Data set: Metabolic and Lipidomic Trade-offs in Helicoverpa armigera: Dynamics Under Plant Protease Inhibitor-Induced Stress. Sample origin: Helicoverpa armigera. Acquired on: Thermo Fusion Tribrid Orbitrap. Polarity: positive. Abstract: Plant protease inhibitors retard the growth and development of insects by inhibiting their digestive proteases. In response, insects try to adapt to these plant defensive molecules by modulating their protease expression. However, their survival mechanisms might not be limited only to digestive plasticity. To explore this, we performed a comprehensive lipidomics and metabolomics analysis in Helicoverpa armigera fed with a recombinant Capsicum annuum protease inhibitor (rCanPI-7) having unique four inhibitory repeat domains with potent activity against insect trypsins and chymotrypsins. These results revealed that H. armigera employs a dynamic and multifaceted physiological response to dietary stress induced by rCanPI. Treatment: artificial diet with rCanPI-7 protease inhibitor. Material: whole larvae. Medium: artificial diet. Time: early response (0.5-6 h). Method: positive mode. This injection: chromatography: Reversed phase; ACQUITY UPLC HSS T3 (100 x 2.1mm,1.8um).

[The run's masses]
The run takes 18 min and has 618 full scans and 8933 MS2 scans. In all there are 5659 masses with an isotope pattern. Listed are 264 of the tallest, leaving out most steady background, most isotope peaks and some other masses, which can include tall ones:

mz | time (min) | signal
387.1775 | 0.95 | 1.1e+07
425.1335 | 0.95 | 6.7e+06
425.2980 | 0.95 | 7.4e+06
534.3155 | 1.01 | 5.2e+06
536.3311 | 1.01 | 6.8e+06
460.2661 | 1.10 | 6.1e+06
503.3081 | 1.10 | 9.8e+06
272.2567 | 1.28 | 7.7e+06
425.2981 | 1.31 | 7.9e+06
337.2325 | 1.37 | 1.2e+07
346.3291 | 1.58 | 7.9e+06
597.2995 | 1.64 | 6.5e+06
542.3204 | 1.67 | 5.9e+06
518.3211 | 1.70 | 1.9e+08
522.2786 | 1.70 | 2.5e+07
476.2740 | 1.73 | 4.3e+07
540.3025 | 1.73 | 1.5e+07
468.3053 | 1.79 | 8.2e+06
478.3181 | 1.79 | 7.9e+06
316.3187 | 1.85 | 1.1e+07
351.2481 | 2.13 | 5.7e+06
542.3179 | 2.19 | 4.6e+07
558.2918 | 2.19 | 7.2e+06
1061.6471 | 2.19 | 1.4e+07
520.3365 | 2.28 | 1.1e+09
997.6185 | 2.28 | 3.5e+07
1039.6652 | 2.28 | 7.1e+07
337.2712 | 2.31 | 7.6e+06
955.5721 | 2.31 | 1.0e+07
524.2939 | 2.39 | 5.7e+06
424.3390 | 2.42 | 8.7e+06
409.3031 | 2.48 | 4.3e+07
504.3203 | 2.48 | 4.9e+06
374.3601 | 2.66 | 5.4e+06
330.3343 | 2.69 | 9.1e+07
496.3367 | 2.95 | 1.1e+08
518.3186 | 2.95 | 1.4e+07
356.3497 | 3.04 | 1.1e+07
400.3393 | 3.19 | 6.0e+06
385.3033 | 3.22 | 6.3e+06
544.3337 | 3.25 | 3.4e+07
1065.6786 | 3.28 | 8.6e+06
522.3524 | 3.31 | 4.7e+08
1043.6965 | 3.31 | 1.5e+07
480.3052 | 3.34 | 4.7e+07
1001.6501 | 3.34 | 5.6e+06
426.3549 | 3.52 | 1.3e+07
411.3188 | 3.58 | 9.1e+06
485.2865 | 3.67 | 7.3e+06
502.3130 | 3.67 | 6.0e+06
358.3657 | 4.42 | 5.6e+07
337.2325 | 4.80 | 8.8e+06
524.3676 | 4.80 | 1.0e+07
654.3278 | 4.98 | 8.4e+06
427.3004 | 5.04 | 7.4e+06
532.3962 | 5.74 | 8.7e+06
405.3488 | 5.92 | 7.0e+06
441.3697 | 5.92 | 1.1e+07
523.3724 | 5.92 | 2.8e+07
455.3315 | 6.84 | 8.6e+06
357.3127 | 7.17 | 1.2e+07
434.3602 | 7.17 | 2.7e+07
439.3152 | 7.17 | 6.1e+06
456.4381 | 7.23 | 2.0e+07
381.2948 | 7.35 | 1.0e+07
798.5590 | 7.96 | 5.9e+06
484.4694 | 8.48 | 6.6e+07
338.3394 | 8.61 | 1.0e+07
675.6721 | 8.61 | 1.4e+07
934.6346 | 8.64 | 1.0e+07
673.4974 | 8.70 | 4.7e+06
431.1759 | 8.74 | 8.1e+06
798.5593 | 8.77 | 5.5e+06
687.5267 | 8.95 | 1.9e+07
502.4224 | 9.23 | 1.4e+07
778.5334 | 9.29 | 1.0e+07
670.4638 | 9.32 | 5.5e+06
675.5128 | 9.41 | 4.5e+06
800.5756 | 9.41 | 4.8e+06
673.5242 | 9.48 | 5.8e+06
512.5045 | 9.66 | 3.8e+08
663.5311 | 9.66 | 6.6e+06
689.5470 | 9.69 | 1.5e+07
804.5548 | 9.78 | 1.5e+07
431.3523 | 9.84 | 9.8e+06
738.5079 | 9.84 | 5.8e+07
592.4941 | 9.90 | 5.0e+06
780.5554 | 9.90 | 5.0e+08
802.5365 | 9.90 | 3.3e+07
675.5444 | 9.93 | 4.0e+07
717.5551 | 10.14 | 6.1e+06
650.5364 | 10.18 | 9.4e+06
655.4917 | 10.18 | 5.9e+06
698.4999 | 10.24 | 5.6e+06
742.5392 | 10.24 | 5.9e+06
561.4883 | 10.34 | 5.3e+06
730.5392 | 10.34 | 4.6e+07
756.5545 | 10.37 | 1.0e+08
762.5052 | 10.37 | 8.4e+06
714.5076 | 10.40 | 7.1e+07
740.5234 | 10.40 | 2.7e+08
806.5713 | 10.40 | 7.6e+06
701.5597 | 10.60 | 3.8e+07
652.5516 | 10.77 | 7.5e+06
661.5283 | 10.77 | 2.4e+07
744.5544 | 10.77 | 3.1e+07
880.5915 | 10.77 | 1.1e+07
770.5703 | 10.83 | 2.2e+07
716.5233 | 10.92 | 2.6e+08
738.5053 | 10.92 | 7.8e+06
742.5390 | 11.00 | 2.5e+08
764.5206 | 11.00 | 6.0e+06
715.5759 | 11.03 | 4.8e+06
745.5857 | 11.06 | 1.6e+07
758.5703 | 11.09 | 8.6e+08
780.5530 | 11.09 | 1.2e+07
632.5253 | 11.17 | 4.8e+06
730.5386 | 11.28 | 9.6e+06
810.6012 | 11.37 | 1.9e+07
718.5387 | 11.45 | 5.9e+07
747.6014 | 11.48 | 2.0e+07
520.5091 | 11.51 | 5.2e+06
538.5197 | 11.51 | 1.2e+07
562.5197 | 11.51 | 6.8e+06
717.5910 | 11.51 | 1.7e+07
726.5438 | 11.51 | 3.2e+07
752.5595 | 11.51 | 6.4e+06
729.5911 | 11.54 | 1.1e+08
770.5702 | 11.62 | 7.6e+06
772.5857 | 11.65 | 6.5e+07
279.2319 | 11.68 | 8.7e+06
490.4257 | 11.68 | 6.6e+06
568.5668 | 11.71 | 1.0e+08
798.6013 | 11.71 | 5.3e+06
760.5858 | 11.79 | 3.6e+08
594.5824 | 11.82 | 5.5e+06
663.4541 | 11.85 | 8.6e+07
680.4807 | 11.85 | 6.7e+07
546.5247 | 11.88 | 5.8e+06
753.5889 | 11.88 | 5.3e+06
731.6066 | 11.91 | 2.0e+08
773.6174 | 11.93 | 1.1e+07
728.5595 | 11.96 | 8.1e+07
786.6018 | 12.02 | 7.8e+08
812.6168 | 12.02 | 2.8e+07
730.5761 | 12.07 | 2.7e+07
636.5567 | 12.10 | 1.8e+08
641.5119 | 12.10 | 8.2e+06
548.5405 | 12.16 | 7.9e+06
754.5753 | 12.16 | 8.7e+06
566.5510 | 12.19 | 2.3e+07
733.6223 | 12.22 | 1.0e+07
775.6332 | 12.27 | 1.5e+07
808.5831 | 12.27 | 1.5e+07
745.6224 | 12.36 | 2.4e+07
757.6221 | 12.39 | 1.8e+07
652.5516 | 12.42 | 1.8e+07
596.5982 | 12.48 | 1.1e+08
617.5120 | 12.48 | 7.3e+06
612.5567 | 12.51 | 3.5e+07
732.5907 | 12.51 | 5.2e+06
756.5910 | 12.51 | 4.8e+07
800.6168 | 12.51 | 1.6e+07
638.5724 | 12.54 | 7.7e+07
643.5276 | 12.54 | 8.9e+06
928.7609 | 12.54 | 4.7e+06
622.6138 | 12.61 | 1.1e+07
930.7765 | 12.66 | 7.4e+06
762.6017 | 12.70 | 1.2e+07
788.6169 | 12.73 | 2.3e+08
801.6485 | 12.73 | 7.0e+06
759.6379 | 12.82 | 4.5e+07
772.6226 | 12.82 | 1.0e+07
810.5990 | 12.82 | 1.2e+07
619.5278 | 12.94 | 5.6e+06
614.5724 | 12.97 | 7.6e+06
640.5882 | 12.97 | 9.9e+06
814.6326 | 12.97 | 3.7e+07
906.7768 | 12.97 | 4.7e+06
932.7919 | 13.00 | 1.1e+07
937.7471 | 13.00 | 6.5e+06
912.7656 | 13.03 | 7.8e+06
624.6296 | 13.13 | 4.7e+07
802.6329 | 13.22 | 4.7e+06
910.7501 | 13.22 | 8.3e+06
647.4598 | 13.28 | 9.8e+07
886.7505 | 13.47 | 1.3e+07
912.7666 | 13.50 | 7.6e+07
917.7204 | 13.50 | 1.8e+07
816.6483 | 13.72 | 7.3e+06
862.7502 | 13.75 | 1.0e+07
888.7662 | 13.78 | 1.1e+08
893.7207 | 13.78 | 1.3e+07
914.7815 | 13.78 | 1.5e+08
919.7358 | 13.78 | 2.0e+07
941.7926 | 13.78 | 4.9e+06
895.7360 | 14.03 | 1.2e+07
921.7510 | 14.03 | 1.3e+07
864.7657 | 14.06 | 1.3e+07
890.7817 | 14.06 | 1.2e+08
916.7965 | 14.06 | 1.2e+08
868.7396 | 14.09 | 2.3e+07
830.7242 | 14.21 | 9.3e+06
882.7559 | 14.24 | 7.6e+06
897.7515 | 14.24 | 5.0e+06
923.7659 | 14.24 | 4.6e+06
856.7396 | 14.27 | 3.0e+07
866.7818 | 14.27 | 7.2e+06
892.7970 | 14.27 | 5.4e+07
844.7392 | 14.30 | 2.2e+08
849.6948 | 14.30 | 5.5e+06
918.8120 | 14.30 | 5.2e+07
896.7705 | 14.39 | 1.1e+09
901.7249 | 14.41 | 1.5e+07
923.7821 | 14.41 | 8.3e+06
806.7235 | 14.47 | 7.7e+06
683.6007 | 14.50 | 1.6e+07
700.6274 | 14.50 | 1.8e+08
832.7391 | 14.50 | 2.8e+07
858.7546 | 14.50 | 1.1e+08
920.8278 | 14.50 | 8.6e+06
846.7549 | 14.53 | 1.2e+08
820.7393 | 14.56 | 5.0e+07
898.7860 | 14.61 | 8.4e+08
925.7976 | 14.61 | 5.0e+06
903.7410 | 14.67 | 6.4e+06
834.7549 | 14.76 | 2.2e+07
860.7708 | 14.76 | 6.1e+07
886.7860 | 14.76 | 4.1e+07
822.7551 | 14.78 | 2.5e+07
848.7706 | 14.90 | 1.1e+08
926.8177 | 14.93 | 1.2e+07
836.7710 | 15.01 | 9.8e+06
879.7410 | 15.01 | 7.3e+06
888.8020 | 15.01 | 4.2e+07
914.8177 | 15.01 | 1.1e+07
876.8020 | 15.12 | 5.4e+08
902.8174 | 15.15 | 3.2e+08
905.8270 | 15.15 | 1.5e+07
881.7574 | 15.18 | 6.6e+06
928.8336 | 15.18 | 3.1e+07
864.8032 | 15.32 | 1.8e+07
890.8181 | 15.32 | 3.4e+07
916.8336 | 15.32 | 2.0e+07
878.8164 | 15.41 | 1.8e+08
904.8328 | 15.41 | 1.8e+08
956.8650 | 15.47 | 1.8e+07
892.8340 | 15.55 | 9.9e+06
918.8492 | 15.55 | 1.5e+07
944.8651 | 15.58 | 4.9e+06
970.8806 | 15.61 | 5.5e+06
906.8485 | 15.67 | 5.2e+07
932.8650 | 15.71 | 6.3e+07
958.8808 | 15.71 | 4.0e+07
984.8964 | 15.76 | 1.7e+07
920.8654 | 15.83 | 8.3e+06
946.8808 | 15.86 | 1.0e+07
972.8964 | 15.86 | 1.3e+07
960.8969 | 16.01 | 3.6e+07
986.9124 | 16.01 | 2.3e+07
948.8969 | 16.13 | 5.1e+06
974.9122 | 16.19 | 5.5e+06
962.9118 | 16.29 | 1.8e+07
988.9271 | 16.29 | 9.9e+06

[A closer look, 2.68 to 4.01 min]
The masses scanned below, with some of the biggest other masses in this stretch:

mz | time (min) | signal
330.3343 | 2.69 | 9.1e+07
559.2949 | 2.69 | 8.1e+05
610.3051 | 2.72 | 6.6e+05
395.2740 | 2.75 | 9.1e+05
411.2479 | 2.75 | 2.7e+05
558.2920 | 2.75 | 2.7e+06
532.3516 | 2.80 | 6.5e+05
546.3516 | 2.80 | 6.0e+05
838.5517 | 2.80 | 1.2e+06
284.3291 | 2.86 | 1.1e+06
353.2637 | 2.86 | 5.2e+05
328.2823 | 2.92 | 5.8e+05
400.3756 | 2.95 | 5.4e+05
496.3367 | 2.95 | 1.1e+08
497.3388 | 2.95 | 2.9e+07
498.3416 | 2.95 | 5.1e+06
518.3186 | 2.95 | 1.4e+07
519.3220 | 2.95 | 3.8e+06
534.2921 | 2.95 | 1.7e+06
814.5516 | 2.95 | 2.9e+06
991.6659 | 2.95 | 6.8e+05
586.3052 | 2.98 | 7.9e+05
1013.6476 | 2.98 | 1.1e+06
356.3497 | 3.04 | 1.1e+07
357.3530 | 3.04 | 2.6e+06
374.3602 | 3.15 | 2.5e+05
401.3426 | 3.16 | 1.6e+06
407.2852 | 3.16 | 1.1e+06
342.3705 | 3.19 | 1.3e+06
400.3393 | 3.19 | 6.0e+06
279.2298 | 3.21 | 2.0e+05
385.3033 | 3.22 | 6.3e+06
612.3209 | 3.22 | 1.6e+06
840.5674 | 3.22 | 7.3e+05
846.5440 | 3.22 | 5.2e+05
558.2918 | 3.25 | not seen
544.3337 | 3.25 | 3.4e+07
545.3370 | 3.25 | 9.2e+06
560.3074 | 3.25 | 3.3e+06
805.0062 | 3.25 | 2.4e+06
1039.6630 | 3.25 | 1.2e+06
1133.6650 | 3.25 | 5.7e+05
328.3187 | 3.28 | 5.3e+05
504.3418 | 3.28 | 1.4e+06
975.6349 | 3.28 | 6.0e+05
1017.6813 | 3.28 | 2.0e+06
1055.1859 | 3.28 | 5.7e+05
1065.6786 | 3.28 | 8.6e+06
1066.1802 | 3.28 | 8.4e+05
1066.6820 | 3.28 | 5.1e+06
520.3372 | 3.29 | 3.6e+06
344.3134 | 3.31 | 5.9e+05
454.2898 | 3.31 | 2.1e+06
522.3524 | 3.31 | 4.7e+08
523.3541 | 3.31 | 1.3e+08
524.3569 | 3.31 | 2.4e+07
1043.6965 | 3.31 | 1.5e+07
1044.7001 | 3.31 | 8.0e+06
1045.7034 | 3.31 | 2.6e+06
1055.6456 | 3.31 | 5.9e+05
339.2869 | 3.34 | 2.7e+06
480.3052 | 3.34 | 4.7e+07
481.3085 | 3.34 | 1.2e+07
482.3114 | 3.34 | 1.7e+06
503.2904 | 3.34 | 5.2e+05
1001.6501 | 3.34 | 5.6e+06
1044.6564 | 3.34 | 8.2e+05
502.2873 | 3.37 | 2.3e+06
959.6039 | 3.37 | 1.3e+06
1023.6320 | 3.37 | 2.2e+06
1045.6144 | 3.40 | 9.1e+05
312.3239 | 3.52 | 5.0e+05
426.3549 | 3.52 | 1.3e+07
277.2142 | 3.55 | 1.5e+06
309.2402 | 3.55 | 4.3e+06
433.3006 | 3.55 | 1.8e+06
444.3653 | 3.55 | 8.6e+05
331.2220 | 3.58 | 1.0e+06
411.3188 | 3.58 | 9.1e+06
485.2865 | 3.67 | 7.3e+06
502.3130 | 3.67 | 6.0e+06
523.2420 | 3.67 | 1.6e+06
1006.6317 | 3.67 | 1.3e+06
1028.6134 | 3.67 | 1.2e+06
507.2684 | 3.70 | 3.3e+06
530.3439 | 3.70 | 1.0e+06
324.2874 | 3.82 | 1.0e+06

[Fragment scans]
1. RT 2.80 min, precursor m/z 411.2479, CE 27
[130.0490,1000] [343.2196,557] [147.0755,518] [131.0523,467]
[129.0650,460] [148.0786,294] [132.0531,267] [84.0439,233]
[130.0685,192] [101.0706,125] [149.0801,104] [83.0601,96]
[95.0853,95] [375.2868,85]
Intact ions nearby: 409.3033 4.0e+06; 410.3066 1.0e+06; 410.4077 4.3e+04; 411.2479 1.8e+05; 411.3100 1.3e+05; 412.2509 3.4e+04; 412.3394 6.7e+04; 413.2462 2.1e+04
Low-mass fragments fit 130.0490 C5H8NO3+, 101.0706 C4H9N2O+, 95.0853 C7H11+, 84.0439 C4H6NO+, 83.0601 C4H7N2+.

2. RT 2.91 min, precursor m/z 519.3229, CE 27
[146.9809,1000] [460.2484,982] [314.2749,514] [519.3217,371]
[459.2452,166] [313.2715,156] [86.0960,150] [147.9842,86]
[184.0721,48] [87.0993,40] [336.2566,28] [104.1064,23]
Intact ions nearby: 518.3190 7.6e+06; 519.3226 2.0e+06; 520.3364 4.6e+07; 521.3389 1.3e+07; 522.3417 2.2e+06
The ion is C24H50NNaO7P+. The selected precursor is its M+1 isotope peak.

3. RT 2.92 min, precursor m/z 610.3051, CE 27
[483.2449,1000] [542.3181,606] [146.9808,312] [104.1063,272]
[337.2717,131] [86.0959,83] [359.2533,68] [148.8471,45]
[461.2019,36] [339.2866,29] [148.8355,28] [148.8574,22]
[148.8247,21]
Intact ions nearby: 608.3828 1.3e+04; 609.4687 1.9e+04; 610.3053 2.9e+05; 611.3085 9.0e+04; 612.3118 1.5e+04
Low-mass fragments fit 104.1063 C5H14NO+, 86.0959 C5H12N+.

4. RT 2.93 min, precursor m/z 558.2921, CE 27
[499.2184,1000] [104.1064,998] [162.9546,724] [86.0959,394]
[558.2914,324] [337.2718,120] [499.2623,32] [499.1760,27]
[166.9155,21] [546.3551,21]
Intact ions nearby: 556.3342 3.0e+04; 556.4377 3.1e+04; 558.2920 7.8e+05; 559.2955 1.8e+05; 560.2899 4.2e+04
Probably LPC 18:2, C26H50NO7P, as [M+K]+. This scan alone may not settle the call.
Peak formulas, by exact mass:
  558.2914: C26H50KNO7P+ (precursor)
  499.2184: C23H41KO7P+ loss of C3H9N
  337.2718: C21H37O3+
  162.9546: C2H5KO4P+
  104.1064: C5H14NO+
  86.0959: C5H12N+

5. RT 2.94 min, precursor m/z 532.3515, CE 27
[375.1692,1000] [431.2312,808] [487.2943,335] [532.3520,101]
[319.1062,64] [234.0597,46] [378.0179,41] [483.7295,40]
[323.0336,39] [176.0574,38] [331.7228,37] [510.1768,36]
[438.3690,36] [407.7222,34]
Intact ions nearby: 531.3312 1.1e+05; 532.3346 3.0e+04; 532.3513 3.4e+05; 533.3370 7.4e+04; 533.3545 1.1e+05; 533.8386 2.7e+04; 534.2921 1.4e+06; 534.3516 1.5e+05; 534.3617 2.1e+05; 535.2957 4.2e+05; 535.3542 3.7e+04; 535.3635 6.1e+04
Tentative formulas, best first: C31H51NO4P+ 0.68. If right, neutral C31H50NO4P, [M+H]+. If C31H51NO4P+: assigned product ions: 487.2943 C29H44O4P+, 431.2312 C25H36O4P+, 375.1692 C21H28O4P+, 319.1062 C17H20O4P+.

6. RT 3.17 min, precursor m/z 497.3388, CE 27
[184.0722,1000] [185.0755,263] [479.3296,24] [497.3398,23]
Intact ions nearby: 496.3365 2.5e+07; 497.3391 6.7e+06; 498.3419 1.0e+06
Best ion formula, uncertain: C24H51NO7P+. Class: Glycerophospholipids. The selected precursor is its M+1 isotope peak.

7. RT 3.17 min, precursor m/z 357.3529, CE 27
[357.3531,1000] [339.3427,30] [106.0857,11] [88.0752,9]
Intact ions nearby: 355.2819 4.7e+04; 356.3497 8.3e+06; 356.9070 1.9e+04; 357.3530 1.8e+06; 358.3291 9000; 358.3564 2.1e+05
Best ion formula, uncertain: C22H46NO2+. The selected precursor is its M+1 isotope peak.

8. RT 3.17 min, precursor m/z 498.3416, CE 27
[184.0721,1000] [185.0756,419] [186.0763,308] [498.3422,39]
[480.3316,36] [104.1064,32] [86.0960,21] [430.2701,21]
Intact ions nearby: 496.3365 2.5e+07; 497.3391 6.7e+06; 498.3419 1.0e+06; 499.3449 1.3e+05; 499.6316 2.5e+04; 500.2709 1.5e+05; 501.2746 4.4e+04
Best ion formula, uncertain: C24H51NO7P+. The selected precursor is its M+2 isotope peak.

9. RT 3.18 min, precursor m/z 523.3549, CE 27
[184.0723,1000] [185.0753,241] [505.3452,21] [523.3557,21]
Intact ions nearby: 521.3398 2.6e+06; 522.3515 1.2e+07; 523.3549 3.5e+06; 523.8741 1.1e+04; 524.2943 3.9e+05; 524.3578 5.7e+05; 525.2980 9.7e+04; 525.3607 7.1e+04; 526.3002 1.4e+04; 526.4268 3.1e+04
The ion is C26H53NO7P+. Class: Glycerophospholipids. The selected precursor is its M+1 isotope peak.

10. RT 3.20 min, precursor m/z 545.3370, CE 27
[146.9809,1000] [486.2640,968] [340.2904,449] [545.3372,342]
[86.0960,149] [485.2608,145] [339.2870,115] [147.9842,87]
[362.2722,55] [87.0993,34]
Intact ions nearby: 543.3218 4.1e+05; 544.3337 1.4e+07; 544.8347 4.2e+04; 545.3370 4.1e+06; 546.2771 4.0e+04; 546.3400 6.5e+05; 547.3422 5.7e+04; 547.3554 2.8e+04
The ion is C26H52NNaO7P+. The selected precursor is its M+1 isotope peak.

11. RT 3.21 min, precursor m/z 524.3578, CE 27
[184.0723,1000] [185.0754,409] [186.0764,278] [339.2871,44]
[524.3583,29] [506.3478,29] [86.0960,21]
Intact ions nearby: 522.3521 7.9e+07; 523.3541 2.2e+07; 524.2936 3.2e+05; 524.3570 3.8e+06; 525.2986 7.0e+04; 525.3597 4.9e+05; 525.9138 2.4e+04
Best ion formula, uncertain: C26H53NO7P+. Class: Glycerophospholipids. The selected precursor is its M+2 isotope peak.

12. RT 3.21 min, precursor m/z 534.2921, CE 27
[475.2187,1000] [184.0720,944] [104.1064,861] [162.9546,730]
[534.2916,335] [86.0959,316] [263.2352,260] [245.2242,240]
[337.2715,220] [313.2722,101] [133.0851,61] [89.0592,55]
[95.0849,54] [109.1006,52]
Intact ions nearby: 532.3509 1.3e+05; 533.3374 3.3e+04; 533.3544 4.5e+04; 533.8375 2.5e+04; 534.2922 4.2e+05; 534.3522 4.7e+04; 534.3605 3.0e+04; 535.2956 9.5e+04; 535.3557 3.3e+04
Tentatively the lipid LPC 16:0 (C24H50NO7P, [M+K]+).
Peak formulas, by exact mass:
  534.2916: C24H50KNO7P+ (precursor)
  475.2187: C21H41KO7P+ loss of C3H9N
  337.2715: C21H37O3+
  313.2722: C19H37O3+
  263.2352: C18H31O+
  245.2242: C18H29+
  162.9546: C2H5KO4P+
  109.1006: C8H13+
  104.1064: C5H14NO+
  95.0849: C7H11+
  86.0959: C5H12N+

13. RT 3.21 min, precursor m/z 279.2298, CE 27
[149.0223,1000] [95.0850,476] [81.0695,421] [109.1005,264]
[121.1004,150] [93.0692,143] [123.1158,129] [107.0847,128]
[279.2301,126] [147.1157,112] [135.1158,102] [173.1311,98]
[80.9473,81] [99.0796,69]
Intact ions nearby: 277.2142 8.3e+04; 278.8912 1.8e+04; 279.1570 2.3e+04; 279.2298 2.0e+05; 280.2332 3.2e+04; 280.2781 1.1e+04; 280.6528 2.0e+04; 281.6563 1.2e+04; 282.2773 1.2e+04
The ion is C18H31O2+. Class: Fatty Acyls. May be an in-source fragment.
Peak formulas, by exact mass:
  279.2301: C18H31O2+ (precursor)
  147.1157: C11H15+
  135.1158: C10H15+
  123.1158: C9H15+
  121.1004: C9H13+
  109.1005: C8H13+
  107.0847: C8H11+
  99.0796: C6H11O+
  95.0850: C7H11+
  93.0692: C7H9+
  81.0695: C6H9+

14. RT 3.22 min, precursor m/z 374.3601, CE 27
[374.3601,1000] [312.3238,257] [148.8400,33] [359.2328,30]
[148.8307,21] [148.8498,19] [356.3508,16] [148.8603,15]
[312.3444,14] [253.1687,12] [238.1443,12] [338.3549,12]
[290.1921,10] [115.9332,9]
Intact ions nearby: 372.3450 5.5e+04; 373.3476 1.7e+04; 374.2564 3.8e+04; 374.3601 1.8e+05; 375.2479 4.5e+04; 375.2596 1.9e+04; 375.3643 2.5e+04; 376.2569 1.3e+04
Tentatively 2-[hexadecyl-[2-(2-hydroxyethoxy)ethyl]amino]ethanol, CCCCCCCCCCCCCCCCN(CCO)CCOCCO or a related isomer (C22H47NO3, [M+H]+). This scan alone may not settle the call.
Peak formulas, by exact mass:
  374.3601: C22H48NO3+ (precursor)
  356.3508: C22H46NO2+ loss of H2O
  312.3238: C20H42NO+ loss of C2H6O2

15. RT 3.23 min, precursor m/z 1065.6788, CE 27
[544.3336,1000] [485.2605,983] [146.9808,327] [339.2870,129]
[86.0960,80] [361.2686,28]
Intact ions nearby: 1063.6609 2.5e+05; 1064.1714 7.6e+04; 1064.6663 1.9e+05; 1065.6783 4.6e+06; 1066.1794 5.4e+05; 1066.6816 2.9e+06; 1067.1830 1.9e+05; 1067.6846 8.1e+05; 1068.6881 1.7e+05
The ion is C52H104N2NaO14P2+. Class: Glycerophospholipids.
Peak formulas, by exact mass:
  146.9808: C2H5NaO4P+
  86.0960: C5H12N+

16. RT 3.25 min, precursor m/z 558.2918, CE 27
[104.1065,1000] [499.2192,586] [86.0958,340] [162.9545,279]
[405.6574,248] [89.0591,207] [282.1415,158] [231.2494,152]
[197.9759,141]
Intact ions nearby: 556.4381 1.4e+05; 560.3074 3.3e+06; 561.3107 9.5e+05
Probably LPC 18:2, C26H50NO7P, as [M+K]+.
Peak formulas, by exact mass:
  499.2192: C23H41KO7P+ loss of C3H9N
  162.9545: C2H5KO4P+
  104.1065: C5H14NO+
  86.0958: C5H12N+

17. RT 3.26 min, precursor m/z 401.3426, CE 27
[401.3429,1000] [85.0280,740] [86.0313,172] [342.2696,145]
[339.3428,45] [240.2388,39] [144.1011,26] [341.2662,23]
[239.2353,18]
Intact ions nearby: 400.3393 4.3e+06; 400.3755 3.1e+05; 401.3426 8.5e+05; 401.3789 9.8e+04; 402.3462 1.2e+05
The ion is C23H46NO4+. Class: Fatty Acyls. The selected precursor is its M+1 isotope peak.

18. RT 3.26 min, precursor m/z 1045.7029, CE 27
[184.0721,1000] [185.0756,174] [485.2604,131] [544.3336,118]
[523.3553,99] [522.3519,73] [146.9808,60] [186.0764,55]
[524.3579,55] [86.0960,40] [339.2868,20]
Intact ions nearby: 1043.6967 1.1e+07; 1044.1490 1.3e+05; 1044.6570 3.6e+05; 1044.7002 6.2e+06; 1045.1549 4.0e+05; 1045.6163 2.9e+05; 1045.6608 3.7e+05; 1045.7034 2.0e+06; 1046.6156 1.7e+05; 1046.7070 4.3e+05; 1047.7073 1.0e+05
Best ion formula, uncertain: C52H105N2O14P2+. The selected precursor is its M+2 isotope peak.

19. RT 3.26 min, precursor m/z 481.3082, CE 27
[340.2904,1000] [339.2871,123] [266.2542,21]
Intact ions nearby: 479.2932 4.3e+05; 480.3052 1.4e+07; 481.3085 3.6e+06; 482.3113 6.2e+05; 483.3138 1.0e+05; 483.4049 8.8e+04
The ion is C23H47NO7P+. The selected precursor is its M+1 isotope peak.

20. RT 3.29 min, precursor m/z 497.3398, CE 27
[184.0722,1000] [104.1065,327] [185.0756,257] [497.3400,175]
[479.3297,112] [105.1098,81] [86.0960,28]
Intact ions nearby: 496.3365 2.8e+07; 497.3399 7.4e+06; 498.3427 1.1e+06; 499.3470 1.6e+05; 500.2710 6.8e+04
Best ion formula, uncertain: C24H51NO7P+. The selected precursor is its M+1 isotope peak.

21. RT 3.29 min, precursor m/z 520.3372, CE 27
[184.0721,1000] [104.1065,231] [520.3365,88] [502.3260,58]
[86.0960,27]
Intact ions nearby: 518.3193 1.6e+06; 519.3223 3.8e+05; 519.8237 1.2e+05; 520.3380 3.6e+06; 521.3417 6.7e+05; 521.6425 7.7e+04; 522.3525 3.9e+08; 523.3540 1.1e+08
Ion C26H51NO7P+, likely [M+H]+ of C26H50NO7P; structure open. Class: Glycerophospholipids.
Peak formulas, by exact mass:
  520.3365: C26H51NO7P+ (precursor)
  502.3260: C26H49NO6P+ loss of H2O
  184.0721: C5H15NO4P+
  104.1065: C5H14NO+

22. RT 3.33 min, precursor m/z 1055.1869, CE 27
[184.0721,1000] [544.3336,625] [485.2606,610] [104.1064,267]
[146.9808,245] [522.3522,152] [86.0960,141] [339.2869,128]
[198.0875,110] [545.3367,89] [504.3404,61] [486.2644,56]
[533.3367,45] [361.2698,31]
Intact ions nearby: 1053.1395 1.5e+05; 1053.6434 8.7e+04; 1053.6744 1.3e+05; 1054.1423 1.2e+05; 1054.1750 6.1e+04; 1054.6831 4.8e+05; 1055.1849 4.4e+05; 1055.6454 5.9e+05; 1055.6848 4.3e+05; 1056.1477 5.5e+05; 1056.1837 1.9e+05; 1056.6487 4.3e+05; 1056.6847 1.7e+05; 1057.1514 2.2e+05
Low-mass fragments fit 104.1064 C5H14NO+, 86.0960 C5H12N+. The spectrum may be mixed.

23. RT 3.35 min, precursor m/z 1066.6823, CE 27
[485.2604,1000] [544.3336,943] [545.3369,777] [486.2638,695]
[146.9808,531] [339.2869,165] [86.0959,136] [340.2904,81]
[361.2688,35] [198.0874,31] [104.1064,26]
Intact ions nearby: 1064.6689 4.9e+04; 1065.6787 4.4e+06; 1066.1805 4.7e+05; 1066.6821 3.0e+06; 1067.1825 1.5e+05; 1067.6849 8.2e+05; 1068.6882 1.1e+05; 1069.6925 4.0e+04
The ion is C52H104N2NaO14P2+. The selected precursor is its M+1 isotope peak.

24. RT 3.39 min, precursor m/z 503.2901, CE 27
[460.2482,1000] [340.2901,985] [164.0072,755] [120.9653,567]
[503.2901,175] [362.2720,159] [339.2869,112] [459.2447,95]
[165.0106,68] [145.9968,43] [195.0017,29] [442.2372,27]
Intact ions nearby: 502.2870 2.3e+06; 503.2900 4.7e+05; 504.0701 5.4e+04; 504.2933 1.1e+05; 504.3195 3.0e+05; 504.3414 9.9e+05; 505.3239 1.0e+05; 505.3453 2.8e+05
Best ion formula, uncertain: C23H46NNaO7P+. The selected precursor is its M+1 isotope peak.

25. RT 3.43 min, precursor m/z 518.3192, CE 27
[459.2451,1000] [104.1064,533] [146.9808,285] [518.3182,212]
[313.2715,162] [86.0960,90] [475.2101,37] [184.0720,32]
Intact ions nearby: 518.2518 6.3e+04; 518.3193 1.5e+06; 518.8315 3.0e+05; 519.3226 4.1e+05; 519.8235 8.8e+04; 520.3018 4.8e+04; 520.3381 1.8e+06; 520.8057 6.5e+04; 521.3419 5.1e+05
This mass peaks at the same time as that of scan 12, and together they fit one molecule, C24H50NO7P, as [M+K]+ there and [M+Na]+ here. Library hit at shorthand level: LPC 16:0 | C24H50NO7P | [M+Na]+. Belongs to lysophosphatidylcholine.
Peak formulas, by exact mass:
  518.3182: C24H50NNaO7P+ (precursor)
  459.2451: C21H41NaO7P+ loss of C3H9N
  313.2715: C19H37O3+
  146.9808: C2H5NaO4P+
  104.1064: C5H14NO+
  86.0960: C5H12N+

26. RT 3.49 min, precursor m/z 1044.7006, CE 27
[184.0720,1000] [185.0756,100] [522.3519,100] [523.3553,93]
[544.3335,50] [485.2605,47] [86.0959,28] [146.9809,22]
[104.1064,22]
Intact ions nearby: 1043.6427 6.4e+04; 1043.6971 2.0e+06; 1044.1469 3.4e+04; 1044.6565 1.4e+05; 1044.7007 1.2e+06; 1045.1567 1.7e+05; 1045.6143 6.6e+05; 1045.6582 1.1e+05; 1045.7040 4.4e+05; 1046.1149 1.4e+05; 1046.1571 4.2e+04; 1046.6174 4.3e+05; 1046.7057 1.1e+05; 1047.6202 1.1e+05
The ion is C52H105N2O14P2+. The selected precursor is its M+1 isotope peak.

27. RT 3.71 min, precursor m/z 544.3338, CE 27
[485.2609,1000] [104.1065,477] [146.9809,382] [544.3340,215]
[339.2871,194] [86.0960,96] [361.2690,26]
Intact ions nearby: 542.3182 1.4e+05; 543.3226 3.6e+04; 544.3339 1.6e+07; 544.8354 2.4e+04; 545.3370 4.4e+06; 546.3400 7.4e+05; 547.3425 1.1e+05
[M+Na]+ of LPC 18:1, C26H52NO7P; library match, given at the level the spectrum supports. Belongs to lysophosphatidylcholine.
Peak formulas, by exact mass:
  544.3340: C26H52NNaO7P+ (precursor)
  485.2609: C23H43NaO7P+ loss of C3H9N
  146.9809: C2H5NaO4P+
  104.1065: C5H14NO+
  86.0960: C5H12N+

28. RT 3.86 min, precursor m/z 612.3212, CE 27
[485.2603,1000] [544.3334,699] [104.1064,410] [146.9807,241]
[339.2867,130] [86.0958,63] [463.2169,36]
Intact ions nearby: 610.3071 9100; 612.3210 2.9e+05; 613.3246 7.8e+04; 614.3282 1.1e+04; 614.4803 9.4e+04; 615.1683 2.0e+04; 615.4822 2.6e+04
Low-mass fragments fit 104.1064 C5H14NO+, 86.0958 C5H12N+.

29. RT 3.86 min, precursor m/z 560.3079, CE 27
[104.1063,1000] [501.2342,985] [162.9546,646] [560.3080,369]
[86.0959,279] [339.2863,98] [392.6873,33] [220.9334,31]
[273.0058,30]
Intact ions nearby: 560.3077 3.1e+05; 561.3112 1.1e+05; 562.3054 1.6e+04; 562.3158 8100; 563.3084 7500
Elutes with scan 27, and the two masses fit one molecule, C26H52NO7P, as [M+Na]+ there and [M+K]+ here. Probably LPC 18:1, C26H52NO7P, as [M+K]+.
Peak formulas, by exact mass:
  560.3080: C26H52KNO7P+ (precursor)
  501.2342: C23H43KO7P+ loss of C3H9N
  339.2863: C21H39O3+
  162.9546: C2H5KO4P+
  104.1063: C5H14NO+
  86.0959: C5H12N+

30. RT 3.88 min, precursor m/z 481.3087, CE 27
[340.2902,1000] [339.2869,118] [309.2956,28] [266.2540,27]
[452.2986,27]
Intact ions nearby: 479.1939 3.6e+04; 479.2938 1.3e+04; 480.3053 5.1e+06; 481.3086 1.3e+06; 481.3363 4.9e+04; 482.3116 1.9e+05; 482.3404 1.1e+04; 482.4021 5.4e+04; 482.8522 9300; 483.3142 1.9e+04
The ion is C23H47NO7P+. The selected precursor is its M+1 isotope peak.

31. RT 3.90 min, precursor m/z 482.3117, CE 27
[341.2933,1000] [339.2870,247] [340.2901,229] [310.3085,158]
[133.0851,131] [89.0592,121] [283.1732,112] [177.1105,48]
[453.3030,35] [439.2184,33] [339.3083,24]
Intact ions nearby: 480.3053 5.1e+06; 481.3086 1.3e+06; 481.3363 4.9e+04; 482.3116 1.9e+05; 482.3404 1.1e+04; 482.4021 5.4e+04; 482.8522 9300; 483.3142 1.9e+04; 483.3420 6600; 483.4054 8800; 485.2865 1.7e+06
Best ion formula, uncertain: C26H44NO7+. This spectrum alone may not be enough to confirm it.
Peak formulas, by exact mass:
  339.2870: C21H39O3+
  310.3085: C20H40NO+
  283.1732: C12H27O7+

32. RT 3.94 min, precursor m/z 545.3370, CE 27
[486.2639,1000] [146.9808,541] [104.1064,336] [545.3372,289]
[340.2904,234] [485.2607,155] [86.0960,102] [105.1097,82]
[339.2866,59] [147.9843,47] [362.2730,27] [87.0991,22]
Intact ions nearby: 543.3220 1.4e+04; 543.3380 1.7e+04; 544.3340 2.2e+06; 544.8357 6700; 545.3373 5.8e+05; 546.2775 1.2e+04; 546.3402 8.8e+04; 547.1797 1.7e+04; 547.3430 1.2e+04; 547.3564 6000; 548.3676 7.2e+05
The ion is C26H52NNaO7P+. The selected precursor is its M+1 isotope peak.

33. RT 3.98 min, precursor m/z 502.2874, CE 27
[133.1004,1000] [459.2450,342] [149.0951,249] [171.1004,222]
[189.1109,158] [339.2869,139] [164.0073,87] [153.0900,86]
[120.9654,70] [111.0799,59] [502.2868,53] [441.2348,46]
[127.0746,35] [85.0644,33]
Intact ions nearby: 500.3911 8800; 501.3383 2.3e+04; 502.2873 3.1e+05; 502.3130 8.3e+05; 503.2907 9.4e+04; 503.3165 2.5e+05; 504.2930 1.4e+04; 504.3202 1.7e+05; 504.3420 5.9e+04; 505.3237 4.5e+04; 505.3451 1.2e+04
Ion C23H46NNaO7P+, likely [M+Na]+ of C23H46NO7P; structure open. Class: Glycerophospholipids. The spectrum may be mixed.
Peak formulas, by exact mass:
  502.2868: C23H46NNaO7P+ (precursor)
  459.2450: C21H41NaO7P+ loss of C2H5N
  441.2348: C21H39NaO6P+ loss of C2H7NO
  189.1109: C9H17O4+
  171.1004: C9H15O3+
  164.0073: C2H8NNaO4P+
  153.0900: C9H13O2+
  149.0951: C10H13O+
  133.1004: C10H13+
  111.0799: C7H11O+

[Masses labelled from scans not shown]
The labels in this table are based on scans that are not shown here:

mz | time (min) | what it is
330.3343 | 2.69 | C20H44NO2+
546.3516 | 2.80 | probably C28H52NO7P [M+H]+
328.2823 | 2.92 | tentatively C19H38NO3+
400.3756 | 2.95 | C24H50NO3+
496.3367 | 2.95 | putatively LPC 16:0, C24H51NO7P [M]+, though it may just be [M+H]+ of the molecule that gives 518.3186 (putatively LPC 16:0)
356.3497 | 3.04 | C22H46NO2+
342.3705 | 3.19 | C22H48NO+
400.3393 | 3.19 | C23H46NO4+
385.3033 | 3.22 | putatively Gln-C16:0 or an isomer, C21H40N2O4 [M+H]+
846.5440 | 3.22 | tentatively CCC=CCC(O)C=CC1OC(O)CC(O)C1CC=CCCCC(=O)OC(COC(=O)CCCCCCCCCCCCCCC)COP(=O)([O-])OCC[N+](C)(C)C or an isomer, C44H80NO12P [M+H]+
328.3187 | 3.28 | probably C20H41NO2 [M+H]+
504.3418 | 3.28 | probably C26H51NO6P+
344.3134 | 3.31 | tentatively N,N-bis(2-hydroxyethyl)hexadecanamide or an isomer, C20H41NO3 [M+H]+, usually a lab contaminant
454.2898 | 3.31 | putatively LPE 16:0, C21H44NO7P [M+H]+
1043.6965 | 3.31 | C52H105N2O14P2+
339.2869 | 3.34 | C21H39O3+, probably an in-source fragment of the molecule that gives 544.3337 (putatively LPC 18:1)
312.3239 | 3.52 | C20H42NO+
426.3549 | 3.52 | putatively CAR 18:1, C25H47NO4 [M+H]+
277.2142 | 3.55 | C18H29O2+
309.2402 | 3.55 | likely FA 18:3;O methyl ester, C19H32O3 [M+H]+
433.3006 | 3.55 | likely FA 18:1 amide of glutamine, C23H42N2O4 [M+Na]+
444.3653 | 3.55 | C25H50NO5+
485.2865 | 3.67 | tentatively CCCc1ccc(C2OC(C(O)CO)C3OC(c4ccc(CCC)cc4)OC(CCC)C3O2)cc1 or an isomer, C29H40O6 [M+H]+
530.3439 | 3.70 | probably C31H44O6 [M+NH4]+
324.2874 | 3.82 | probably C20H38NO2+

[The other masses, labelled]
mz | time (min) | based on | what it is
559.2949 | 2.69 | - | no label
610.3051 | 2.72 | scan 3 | no label
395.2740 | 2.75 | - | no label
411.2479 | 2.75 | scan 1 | no label
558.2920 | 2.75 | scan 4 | likely LPC 18:2, C26H50NO7P [M+K]+
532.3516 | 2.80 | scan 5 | no label
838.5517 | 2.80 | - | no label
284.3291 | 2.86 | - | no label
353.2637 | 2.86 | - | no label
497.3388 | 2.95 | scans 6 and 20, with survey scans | probably an isotope peak of 496.3367
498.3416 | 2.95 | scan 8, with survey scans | probably an isotope peak of 496.3367
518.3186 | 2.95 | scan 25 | putatively LPC 16:0, C24H50NO7P [M+Na]+
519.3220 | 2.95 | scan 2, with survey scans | probably an isotope peak of 518.3186
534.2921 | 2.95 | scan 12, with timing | probably [M+K]+ of the molecule that gives 518.3186 (putatively LPC 16:0)
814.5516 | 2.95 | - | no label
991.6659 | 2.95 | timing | probably [2M+H]+ of the molecule that gives 518.3186 (putatively LPC 16:0)
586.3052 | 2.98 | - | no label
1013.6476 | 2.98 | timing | probably [2M+Na]+ of the molecule that gives 518.3186 (putatively LPC 16:0)
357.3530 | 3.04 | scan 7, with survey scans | probably an isotope peak of 356.3497
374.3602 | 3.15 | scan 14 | tentatively 2-[hexadecyl-[2-(2-hydroxyethoxy)ethyl]amino]ethanol or an isomer, C22H47NO3 [M+H]+, usually a lab contaminant
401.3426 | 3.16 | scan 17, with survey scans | probably an isotope peak of 400.3393
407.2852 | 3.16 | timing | probably [M+Na]+ of the molecule that gives 385.3033 (putatively Gln-C16:0 or an isomer)
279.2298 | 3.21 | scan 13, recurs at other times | C18H31O2+ (perhaps background, or a peak's tail)
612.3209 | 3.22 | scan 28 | no label
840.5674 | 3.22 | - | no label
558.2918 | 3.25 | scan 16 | likely LPC 18:2, C26H50NO7P [M+K]+ (not in the survey scan, so doubtful)
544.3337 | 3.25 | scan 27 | putatively LPC 18:1, C26H52NO7P [M+Na]+
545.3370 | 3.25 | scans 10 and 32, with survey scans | probably an isotope peak of 544.3337
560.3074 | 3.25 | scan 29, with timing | probably [M+K]+ of the molecule that gives 544.3337 (putatively LPC 18:1)
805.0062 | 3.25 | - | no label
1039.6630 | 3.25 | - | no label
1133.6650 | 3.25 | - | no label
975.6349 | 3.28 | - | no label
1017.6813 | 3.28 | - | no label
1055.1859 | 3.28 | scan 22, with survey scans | probably an isotope peak of 1054.6826
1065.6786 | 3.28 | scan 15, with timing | probably [2M+Na]+ of the molecule that gives 544.3337 (putatively LPC 18:1)
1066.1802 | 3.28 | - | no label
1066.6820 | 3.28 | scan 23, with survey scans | probably an isotope peak of 1065.6786
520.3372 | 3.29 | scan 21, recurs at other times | probably C26H50NO7P [M+H]+ (perhaps background, or a peak's tail)
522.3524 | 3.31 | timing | probably [M+H]+ of the molecule that gives 544.3337 (putatively LPC 18:1)
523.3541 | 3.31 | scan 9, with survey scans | probably an isotope peak of 522.3524
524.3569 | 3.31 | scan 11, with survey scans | probably an isotope peak of 522.3524
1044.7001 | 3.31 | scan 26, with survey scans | probably an isotope peak of 1043.6965
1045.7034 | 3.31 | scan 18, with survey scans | probably an isotope peak of 1043.6965
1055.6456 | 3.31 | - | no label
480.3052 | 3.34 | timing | probably [M+H]+ of the molecule that gives 502.2873 (C23H46NO7P)
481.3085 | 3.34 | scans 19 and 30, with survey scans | probably an isotope peak of 480.3052
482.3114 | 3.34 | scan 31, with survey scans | probably an isotope peak of 480.3052, and not the ion that its scan alone suggests
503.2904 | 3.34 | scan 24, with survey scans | probably an isotope peak of 502.2873
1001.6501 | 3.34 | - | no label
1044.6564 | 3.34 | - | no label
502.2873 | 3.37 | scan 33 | probably C23H46NO7P [M+Na]+ (the spectrum may be mixed)
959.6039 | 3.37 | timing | probably [2M+H]+ of the molecule that gives 502.2873 (C23H46NO7P)
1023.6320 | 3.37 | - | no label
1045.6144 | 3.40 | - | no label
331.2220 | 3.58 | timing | probably [M+Na]+ of the molecule that gives 309.2402 (likely FA 18:3;O methyl ester)
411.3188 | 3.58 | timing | probably [M+H]+ of the molecule that gives 433.3006 (likely FA 18:1 amide of glutamine)
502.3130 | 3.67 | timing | probably [M+NH4]+ of the molecule that gives 485.2865 (C29H40O6)
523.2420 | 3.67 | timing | probably [M+K]+ of the molecule that gives 485.2865 (C29H40O6)
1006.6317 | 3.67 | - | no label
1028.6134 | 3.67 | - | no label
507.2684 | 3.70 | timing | probably [M+Na]+ of the molecule that gives 485.2865 (C29H40O6)

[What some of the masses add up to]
- At 2.95 min, 4 masses probably come from one molecule, putatively LPC 16:0 (C24H50NO7P): 518.3186 [M+Na]+, 534.2921 [M+K]+, 991.6659 [2M+H]+ and 1013.6476 [2M+Na]+.
- At 3.22 min, 2 masses probably come from one molecule, putatively Gln-C16:0 or an isomer (C21H40N2O4): 385.3033 [M+H]+ and 407.2852 [M+Na]+.
- At 3.25 min, 5 masses probably come from one molecule, putatively LPC 18:1 (C26H52NO7P): 544.3337 [M+Na]+, 522.3524 [M+H]+, 560.3074 [M+K]+, 1065.6786 [2M+Na]+ and 339.2869 fragment.
- At 3.37 min, 3 masses probably come from one molecule, C23H46NO7P: 502.2873 [M+Na]+, 480.3052 [M+H]+ and 959.6039 [2M+H]+.
- At 3.55 min, 2 masses probably come from one molecule, likely FA 18:3;O methyl ester (C19H32O3): 309.2402 [M+H]+ and 331.2220 [M+Na]+.
- At 3.55 min, 2 masses probably come from one molecule, likely FA 18:1 amide of glutamine (C23H42N2O4): 433.3006 [M+Na]+ and 411.3188 [M+H]+.
- At 3.67 min, 4 masses probably come from one molecule, tentatively CCCc1ccc(C2OC(C(O)CO)C3OC(c4ccc(CCC)cc4)OC(CCC)C3O2)cc1 or an isomer (C29H40O6): 485.2865 [M+H]+, 507.2684 [M+Na]+, 502.3130 [M+NH4]+ and 523.2420 [M+K]+.